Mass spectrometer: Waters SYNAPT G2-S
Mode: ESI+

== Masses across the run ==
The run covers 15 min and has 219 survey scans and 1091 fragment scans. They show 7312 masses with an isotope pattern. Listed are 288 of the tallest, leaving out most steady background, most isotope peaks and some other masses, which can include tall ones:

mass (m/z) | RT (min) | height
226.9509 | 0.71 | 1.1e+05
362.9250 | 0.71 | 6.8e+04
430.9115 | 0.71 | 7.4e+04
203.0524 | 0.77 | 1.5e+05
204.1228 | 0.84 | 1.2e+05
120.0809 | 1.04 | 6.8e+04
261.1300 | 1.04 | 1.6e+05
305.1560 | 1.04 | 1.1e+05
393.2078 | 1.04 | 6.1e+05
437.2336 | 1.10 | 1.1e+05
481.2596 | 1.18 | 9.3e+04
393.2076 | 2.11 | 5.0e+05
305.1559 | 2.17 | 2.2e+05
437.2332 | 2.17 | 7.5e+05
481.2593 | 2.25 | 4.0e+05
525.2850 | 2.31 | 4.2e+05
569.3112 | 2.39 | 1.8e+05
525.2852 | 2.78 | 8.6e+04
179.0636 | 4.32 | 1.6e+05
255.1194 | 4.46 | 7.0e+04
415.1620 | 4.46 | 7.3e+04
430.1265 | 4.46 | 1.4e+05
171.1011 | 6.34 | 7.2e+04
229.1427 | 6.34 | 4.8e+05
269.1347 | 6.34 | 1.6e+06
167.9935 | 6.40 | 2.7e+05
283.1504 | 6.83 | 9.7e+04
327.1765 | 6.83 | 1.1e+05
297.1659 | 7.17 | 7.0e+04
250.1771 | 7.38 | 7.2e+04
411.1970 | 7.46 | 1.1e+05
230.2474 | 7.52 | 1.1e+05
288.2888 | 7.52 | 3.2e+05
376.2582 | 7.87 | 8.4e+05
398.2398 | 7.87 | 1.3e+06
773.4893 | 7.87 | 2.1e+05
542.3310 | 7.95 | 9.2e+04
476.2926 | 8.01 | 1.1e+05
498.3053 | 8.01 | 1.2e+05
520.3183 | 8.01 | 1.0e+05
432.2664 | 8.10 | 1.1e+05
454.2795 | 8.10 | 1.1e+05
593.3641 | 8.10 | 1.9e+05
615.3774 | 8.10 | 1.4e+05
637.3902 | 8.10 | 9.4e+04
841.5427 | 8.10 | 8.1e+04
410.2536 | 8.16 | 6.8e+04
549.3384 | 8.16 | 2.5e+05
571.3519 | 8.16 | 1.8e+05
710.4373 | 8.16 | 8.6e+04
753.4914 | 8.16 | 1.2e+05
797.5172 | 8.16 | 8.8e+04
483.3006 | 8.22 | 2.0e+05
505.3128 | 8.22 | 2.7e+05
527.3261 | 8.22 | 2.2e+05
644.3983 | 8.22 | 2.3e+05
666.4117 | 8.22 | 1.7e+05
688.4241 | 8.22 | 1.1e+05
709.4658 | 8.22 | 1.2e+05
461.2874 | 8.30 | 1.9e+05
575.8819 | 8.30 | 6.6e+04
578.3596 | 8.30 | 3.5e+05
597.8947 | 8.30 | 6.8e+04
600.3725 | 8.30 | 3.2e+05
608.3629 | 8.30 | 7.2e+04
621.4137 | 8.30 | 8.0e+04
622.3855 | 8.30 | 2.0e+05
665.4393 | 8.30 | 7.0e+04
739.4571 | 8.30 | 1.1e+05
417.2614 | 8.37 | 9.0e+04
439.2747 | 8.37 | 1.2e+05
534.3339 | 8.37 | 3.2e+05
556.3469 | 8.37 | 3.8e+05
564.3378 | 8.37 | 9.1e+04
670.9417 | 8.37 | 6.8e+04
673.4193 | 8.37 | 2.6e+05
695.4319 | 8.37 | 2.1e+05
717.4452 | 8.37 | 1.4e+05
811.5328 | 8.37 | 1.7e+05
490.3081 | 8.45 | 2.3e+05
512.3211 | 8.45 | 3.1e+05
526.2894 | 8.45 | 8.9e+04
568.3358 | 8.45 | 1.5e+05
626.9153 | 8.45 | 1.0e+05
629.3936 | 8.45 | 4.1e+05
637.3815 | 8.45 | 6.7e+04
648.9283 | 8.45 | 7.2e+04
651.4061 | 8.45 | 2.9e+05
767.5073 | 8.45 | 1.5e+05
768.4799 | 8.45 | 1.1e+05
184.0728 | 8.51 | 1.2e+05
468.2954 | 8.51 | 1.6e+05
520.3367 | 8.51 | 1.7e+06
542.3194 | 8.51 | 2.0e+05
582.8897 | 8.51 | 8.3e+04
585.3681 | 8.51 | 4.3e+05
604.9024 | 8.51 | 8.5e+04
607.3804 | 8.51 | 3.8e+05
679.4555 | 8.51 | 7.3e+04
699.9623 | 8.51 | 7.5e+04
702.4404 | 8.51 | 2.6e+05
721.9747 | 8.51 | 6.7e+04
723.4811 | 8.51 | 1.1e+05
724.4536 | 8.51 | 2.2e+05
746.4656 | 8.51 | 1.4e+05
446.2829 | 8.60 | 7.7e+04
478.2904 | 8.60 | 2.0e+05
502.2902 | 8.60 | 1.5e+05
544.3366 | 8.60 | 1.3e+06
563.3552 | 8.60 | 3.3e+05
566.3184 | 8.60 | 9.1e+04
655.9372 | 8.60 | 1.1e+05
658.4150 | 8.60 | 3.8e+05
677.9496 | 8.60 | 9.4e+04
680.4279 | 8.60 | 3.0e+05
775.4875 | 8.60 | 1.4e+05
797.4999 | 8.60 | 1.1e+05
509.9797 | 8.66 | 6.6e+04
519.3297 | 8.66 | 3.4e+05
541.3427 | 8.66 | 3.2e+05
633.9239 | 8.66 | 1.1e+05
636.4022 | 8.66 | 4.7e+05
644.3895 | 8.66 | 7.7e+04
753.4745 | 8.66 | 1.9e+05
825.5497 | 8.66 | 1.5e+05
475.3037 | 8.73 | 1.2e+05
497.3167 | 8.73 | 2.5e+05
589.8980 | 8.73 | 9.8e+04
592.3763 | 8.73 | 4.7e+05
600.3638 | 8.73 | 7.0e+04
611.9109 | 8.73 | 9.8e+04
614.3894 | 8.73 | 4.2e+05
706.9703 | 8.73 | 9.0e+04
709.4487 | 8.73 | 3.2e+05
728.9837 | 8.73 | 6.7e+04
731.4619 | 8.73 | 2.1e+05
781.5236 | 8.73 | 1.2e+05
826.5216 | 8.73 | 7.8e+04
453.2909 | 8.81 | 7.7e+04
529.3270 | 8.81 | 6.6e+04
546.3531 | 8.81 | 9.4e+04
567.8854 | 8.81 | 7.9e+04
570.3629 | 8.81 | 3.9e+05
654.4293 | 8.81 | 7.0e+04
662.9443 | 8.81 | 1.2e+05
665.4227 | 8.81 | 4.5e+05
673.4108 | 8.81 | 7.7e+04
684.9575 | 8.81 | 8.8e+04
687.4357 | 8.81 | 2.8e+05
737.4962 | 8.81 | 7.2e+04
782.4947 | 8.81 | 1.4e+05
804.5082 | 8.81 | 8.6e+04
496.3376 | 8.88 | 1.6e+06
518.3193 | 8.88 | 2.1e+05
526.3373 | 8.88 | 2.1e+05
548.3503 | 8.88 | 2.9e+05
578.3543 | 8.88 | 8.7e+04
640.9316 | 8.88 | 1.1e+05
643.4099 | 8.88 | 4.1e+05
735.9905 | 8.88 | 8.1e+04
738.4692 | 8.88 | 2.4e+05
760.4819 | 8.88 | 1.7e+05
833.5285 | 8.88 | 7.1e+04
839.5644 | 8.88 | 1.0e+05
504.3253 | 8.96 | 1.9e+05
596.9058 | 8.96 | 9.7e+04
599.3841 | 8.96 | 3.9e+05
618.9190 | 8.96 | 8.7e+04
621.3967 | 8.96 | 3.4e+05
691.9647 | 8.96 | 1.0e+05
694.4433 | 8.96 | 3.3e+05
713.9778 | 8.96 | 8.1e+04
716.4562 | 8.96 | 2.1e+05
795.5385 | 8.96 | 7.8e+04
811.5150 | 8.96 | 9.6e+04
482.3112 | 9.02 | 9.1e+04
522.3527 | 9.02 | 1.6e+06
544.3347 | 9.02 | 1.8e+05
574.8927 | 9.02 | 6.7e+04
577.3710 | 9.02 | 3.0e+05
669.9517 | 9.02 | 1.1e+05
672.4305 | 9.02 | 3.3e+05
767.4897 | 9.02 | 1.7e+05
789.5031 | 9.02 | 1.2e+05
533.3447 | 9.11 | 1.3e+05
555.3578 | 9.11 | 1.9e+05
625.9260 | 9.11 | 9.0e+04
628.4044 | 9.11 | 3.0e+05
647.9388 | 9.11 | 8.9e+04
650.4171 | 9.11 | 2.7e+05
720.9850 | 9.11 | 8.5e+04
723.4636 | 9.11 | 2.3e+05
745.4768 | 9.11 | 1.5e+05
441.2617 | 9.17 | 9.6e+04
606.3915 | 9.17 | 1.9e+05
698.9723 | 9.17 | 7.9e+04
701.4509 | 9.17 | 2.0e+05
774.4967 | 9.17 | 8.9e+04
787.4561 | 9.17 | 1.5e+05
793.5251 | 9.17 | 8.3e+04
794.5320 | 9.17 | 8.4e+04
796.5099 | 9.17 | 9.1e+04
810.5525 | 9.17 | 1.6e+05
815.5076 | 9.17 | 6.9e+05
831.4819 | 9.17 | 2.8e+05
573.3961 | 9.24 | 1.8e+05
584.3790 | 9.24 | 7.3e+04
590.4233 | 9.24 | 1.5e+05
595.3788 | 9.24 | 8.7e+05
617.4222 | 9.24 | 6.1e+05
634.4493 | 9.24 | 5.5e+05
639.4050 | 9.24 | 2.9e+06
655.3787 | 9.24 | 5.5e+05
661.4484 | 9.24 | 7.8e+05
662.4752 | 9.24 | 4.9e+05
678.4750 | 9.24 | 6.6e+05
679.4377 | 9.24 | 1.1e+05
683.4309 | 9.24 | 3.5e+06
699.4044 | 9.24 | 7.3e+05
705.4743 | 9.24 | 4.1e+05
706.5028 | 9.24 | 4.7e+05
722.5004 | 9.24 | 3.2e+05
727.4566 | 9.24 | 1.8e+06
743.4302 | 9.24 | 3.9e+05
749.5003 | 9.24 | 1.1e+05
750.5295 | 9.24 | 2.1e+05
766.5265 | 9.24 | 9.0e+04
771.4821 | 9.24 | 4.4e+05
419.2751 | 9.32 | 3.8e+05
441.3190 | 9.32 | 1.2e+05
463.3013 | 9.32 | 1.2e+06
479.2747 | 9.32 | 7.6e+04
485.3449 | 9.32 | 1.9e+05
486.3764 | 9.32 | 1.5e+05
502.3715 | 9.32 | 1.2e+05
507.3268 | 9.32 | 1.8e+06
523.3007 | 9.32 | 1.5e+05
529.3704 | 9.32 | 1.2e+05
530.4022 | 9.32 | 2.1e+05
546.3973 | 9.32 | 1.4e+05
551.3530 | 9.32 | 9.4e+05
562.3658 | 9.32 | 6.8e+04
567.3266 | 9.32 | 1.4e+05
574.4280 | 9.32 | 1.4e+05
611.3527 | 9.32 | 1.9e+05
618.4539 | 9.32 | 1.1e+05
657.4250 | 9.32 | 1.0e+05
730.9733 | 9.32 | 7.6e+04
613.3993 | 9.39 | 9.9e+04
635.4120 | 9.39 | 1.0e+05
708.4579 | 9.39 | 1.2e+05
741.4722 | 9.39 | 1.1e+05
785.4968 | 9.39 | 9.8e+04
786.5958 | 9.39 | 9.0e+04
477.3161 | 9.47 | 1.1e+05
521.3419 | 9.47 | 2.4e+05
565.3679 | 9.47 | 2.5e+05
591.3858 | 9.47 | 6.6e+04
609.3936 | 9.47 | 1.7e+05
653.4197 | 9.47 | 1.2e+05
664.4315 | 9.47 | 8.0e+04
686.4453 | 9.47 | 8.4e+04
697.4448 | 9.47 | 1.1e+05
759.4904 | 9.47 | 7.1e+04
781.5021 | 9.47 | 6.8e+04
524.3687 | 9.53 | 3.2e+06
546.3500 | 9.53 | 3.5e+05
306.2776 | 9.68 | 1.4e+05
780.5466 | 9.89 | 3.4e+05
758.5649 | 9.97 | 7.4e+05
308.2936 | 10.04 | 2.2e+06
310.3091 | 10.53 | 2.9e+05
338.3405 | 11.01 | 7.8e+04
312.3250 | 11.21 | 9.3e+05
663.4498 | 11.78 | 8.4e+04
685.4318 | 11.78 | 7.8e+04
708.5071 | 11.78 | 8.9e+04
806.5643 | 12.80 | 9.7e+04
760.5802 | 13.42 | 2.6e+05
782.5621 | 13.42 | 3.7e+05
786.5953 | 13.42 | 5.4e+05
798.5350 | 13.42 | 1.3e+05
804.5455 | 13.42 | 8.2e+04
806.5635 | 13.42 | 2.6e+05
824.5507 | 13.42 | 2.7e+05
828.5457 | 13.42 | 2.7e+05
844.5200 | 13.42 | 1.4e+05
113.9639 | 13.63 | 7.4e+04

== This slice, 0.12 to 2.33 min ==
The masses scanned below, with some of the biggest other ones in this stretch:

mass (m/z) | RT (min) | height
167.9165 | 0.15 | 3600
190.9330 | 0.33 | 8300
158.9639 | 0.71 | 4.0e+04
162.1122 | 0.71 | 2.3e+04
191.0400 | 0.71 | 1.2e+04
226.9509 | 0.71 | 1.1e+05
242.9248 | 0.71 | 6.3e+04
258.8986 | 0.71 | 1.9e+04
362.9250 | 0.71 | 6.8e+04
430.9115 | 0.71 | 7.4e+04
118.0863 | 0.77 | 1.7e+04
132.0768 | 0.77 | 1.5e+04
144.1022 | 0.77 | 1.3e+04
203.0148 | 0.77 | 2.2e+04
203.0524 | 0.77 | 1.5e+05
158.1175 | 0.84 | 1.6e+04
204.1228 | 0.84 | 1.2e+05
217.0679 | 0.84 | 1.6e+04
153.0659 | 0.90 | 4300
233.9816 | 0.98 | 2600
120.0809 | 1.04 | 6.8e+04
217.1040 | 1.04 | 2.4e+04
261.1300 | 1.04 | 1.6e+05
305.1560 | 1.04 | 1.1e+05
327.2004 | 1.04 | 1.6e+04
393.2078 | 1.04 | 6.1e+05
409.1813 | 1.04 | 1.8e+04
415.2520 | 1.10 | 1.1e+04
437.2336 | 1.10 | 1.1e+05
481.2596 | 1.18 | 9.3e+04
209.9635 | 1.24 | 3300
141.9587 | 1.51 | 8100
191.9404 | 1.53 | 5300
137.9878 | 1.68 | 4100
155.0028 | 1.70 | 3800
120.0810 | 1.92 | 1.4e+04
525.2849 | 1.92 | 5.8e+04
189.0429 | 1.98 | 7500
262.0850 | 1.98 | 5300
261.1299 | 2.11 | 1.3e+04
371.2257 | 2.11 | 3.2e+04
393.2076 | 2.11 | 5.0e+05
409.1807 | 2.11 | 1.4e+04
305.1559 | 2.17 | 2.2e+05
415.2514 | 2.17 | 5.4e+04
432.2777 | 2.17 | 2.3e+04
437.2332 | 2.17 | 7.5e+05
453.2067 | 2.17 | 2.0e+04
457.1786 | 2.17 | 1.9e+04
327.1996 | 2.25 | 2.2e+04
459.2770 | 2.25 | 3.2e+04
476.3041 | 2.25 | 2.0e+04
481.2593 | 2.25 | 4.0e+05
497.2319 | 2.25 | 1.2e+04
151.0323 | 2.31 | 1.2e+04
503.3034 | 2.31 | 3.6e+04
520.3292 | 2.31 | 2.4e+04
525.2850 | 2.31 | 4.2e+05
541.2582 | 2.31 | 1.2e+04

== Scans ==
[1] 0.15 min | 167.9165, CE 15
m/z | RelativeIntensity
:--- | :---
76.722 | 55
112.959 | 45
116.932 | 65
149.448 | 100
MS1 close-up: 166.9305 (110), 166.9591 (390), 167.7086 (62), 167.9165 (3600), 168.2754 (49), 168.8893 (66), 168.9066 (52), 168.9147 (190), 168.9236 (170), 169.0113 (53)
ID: Likely inorganic or metal-containing ion. This scan alone may not settle the call. (p = 0.78)

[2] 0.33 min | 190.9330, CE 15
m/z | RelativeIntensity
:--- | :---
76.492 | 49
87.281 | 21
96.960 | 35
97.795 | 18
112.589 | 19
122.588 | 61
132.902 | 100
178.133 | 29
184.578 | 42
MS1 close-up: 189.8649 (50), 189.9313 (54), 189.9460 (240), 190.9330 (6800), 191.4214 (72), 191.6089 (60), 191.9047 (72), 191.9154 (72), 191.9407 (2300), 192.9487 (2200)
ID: Likely inorganic or metal-containing ion. This scan alone may not settle the call. (p = 0.78)

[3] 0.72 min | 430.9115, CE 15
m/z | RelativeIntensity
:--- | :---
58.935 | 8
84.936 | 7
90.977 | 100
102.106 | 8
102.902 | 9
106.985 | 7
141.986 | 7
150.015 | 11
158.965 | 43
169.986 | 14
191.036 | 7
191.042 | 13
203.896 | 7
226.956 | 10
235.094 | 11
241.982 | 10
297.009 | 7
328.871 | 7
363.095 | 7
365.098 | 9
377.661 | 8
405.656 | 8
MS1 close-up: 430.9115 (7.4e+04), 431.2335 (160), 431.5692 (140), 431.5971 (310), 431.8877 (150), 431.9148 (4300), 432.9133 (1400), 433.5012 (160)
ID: Likely salt cluster ion. This scan alone may not settle the call. (p = 0.76)

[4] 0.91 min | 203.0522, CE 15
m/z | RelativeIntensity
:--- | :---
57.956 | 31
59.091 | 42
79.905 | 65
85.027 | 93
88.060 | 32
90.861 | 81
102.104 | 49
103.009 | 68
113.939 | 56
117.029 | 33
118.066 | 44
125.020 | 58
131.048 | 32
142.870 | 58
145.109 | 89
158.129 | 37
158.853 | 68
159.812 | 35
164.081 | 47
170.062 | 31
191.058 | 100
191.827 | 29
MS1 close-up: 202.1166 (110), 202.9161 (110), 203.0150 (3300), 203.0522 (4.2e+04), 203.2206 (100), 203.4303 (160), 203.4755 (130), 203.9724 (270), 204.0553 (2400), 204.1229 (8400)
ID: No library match. No formula scored well.

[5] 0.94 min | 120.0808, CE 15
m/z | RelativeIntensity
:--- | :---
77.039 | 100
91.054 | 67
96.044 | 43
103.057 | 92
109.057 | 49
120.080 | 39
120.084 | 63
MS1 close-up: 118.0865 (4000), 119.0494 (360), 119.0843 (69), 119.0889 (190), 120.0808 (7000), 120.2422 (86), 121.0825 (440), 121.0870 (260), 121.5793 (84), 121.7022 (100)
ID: Ion formula C8H10N+; adduct and structure open.

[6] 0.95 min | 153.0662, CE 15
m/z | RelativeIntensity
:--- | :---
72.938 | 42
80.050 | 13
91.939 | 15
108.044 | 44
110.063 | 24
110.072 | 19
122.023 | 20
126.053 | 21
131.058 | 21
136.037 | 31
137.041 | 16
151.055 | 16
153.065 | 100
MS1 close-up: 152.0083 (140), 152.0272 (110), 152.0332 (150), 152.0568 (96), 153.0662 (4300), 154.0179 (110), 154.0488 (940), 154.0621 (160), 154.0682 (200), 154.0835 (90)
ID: Best ion formula, uncertain: C7H9N2O2+. This scan alone may not settle the call.

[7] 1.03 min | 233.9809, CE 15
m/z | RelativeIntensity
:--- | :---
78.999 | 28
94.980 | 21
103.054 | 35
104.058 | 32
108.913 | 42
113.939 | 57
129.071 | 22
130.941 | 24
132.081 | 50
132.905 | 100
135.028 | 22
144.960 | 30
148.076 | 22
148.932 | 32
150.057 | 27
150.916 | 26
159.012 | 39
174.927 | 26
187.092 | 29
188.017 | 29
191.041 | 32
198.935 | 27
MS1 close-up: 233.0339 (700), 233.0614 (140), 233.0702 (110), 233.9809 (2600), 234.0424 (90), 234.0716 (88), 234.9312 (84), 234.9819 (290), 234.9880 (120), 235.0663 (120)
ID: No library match. No formula scored well.

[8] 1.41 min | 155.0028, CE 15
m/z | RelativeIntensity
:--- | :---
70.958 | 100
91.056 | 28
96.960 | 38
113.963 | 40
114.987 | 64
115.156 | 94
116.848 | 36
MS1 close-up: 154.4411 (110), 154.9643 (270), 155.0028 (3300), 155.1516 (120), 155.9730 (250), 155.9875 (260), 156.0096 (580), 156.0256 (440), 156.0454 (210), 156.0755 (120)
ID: Likely inorganic or metal-containing ion. This scan alone may not settle the call. (p = 0.70)

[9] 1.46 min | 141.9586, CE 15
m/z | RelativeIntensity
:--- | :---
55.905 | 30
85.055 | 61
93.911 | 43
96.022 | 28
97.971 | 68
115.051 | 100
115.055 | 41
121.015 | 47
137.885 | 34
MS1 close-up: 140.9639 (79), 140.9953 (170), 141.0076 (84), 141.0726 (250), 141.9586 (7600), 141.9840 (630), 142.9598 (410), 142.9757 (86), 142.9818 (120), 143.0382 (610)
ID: Likely inorganic or metal-containing ion. This scan alone may not settle the call. (p = 0.77)

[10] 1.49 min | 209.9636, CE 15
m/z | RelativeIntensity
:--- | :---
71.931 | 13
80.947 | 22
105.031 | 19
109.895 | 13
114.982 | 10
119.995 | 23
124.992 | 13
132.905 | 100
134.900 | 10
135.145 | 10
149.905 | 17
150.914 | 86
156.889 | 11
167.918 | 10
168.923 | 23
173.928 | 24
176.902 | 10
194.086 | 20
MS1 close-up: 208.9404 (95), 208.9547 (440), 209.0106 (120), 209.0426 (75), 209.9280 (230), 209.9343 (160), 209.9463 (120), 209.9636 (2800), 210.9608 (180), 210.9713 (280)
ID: Likely inorganic or metal-containing ion. This scan alone may not settle the call. (p = 0.78)

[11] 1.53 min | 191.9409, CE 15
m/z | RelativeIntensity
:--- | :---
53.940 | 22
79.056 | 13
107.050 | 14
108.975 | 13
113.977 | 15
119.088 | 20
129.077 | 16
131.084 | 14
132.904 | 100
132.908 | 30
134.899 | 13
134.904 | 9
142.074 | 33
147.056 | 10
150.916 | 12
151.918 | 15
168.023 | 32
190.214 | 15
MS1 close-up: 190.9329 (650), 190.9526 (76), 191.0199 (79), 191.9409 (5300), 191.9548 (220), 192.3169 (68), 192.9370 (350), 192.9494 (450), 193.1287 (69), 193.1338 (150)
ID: Likely inorganic or metal-containing ion. This scan alone may not settle the call. (p = 0.78)

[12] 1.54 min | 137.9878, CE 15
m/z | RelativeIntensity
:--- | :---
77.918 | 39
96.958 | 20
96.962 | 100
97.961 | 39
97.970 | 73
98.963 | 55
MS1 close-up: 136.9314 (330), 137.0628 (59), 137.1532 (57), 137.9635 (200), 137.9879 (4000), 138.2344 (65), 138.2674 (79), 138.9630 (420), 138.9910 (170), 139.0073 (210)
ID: Likely inorganic or metal-containing ion. This scan alone may not settle the call. (p = 0.78)

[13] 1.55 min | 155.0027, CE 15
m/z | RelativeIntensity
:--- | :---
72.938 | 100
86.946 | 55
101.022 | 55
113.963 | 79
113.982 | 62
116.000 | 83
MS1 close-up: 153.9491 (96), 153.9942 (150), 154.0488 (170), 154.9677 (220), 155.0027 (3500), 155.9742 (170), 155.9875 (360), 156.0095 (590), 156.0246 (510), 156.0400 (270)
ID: Likely inorganic or metal-containing ion. This scan alone may not settle the call. (p = 0.74)

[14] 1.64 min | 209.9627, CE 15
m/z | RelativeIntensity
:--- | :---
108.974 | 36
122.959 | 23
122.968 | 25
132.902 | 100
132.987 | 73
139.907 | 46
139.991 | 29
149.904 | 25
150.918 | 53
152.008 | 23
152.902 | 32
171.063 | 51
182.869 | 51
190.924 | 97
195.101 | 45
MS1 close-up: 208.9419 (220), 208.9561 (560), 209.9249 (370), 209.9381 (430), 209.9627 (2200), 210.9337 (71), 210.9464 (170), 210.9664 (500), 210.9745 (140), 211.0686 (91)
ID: Likely inorganic or metal-containing ion. This scan alone may not settle the call. (p = 0.78)

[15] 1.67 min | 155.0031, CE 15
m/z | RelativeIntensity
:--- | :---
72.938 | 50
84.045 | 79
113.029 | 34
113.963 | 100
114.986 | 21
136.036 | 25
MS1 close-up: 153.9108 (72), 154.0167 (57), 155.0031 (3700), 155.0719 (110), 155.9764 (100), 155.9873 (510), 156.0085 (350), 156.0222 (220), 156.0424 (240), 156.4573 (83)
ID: Likely inorganic or metal-containing ion. This scan alone may not settle the call. (p = 0.78)

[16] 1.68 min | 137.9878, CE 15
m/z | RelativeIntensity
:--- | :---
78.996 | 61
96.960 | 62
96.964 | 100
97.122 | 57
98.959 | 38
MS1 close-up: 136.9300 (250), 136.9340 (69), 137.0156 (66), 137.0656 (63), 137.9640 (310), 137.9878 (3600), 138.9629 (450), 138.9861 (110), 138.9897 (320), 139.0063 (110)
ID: Likely inorganic or metal-containing ion. This scan alone may not settle the call. (p = 0.78)

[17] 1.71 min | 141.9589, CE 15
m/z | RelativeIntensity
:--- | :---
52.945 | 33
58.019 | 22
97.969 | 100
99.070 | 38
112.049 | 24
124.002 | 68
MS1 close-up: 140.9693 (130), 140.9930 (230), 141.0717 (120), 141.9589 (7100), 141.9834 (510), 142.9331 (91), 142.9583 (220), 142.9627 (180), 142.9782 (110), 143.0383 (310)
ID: Likely inorganic or metal-containing ion. This scan alone may not settle the call. (p = 0.76)

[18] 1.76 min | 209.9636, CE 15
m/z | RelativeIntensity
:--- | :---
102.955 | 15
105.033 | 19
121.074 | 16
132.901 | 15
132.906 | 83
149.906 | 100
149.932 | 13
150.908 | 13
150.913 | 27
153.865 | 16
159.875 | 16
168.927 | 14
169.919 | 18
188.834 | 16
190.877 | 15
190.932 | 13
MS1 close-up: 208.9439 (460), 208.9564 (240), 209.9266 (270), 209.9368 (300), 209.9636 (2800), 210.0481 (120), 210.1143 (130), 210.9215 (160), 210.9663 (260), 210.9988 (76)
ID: Likely inorganic or metal-containing ion. This scan alone may not settle the call. (p = 0.78)

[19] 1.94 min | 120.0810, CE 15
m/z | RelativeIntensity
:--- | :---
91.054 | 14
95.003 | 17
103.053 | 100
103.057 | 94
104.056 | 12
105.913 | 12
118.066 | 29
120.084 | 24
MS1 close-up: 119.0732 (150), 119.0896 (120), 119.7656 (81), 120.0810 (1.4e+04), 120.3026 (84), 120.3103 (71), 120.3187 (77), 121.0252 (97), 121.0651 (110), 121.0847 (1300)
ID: Ion formula C8H10N+; adduct and structure open.

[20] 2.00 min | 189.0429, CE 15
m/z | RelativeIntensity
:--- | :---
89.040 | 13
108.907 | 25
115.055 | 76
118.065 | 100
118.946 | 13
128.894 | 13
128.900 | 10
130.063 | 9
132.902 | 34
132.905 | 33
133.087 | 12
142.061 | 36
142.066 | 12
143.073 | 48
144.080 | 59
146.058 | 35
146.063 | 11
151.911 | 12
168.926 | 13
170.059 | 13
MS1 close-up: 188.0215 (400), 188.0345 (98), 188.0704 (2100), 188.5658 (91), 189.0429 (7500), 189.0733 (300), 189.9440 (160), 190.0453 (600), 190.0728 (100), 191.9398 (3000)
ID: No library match. No formula scored well.

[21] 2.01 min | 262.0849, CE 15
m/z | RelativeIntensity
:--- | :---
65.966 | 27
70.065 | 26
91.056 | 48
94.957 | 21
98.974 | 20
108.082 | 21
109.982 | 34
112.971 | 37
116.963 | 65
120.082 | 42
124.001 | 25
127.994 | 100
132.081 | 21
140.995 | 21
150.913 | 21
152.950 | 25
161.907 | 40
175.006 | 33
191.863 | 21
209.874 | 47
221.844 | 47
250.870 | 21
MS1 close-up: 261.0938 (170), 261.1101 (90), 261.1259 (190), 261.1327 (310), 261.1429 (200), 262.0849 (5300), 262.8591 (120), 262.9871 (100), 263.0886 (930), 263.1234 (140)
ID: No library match. No formula scored well.

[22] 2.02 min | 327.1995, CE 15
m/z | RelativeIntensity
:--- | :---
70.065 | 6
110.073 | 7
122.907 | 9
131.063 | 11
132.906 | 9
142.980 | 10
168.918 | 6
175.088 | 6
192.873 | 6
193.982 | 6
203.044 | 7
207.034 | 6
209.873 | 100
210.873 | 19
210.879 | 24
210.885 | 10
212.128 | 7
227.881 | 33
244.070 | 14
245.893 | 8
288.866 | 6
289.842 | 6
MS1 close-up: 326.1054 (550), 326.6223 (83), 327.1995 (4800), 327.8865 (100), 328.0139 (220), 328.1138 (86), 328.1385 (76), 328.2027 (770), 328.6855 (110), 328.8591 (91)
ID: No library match. No formula scored well.

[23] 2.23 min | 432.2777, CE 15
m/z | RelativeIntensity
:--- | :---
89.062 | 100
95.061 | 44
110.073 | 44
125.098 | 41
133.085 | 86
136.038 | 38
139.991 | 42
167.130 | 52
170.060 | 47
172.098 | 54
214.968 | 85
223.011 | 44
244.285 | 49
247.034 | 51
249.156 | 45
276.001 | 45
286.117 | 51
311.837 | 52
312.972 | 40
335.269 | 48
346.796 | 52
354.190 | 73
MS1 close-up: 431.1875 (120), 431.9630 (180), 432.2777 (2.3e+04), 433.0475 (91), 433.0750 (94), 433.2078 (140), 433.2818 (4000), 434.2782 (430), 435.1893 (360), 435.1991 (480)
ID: Best ion formula, uncertain: C18H42NO10+. This spectrum alone may not be enough to confirm it. Some main peaks are unassigned, so the spectrum may be mixed.

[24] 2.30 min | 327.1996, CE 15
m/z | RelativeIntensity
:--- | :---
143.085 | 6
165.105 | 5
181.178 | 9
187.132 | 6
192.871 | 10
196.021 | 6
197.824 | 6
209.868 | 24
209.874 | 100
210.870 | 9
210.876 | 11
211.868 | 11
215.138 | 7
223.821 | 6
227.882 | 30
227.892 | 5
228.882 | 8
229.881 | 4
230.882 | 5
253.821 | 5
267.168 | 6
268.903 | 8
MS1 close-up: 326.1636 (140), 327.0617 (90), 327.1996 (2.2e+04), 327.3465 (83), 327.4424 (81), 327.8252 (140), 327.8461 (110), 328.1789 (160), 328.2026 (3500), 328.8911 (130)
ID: Best ion formula, uncertain: C14H31O8+. This scan alone may not settle the call. Some main peaks are unassigned, so the spectrum may be mixed.

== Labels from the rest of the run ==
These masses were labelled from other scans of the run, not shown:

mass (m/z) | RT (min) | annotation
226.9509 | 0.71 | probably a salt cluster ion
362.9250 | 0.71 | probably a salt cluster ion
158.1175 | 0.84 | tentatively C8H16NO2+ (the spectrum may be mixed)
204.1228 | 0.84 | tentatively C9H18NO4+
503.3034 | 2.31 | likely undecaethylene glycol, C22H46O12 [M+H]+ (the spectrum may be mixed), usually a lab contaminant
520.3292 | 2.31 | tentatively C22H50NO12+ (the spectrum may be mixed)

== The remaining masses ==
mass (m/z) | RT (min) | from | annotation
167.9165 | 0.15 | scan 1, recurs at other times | probably an inorganic or metal-containing ion (perhaps background, or a peak's tail)
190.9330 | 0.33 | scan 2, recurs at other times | probably an inorganic or metal-containing ion (perhaps background, or a peak's tail)
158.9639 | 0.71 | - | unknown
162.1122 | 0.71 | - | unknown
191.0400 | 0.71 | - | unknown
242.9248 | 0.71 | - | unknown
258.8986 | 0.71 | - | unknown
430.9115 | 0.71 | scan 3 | probably a salt cluster ion
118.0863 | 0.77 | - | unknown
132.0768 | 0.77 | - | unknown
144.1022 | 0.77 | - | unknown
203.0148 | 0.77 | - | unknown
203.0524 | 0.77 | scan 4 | unknown
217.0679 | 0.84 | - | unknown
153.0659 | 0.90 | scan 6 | tentatively C7H9N2O2+
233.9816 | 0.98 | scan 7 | unknown
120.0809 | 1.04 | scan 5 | probably C8H10N+
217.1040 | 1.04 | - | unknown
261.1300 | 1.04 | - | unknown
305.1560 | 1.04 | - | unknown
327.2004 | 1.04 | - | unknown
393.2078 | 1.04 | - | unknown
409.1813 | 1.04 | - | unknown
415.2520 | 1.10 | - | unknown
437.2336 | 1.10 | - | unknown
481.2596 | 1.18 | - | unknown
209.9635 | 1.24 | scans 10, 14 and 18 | probably an inorganic or metal-containing ion
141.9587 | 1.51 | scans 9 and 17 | probably an inorganic or metal-containing ion
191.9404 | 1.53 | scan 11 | probably an inorganic or metal-containing ion
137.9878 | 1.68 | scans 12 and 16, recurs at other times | probably an inorganic or metal-containing ion (perhaps background, or a peak's tail)
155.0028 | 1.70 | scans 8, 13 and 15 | probably an inorganic or metal-containing ion
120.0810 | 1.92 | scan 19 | probably C8H10N+
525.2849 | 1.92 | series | probably a PEG-type polymer or detergent, one of a series 44.026 Da apart in neutral mass
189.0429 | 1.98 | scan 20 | unknown
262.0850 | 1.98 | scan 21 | unknown
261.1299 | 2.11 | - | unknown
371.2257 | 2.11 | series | probably a PEG-type polymer or detergent, one of a series 44.026 Da apart in neutral mass
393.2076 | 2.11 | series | probably a PEG-type polymer or detergent, one of a series 44.026 Da apart in neutral mass
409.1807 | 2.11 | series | probably a PEG-type polymer or detergent, one of a series 44.026 Da apart in neutral mass
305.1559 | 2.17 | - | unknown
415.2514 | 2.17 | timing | probably [M+H]+ of the molecule that gives 432.2777 (tentatively C18H38O10)
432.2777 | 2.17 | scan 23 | tentatively C18H42NO10+ (the spectrum may be mixed), which with 415.2514, 437.2332 and 453.2067 fits [M+NH4]+ of C18H38O10
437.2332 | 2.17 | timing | probably [M+Na]+ of the molecule that gives 432.2777 (tentatively C18H38O10)
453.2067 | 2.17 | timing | probably [M+K]+ of the molecule that gives 432.2777 (tentatively C18H38O10)
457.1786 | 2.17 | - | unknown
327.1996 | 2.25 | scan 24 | tentatively C14H31O8+ (the spectrum may be mixed), in a PEG-type series, so probably a contaminant
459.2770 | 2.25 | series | probably a PEG-type polymer or detergent, one of a series 44.026 Da apart in neutral mass
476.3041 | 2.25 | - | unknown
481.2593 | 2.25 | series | probably a PEG-type polymer or detergent, one of a series 44.026 Da apart in neutral mass
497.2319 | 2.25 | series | probably a PEG-type polymer or detergent, one of a series 44.026 Da apart in neutral mass
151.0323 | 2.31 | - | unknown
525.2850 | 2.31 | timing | probably [M+Na]+ of the molecule that gives 503.3034 (likely undecaethylene glycol), usually a lab contaminant
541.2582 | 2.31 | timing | probably [M+K]+ of the molecule that gives 503.3034 (likely undecaethylene glycol), usually a lab contaminant

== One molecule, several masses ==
- At 2.17 min, 4 masses probably come from one molecule, C18H38O10: 432.2777 [M+NH4]+, 415.2514 [M+H]+, 437.2332 [M+Na]+ and 453.2067 [M+K]+.
- At 2.31 min, 3 masses probably come from one molecule, likely undecaethylene glycol (C22H46O12), usually a lab contaminant: 503.3034 [M+H]+, 525.2850 [M+Na]+ and 541.2582 [M+K]+.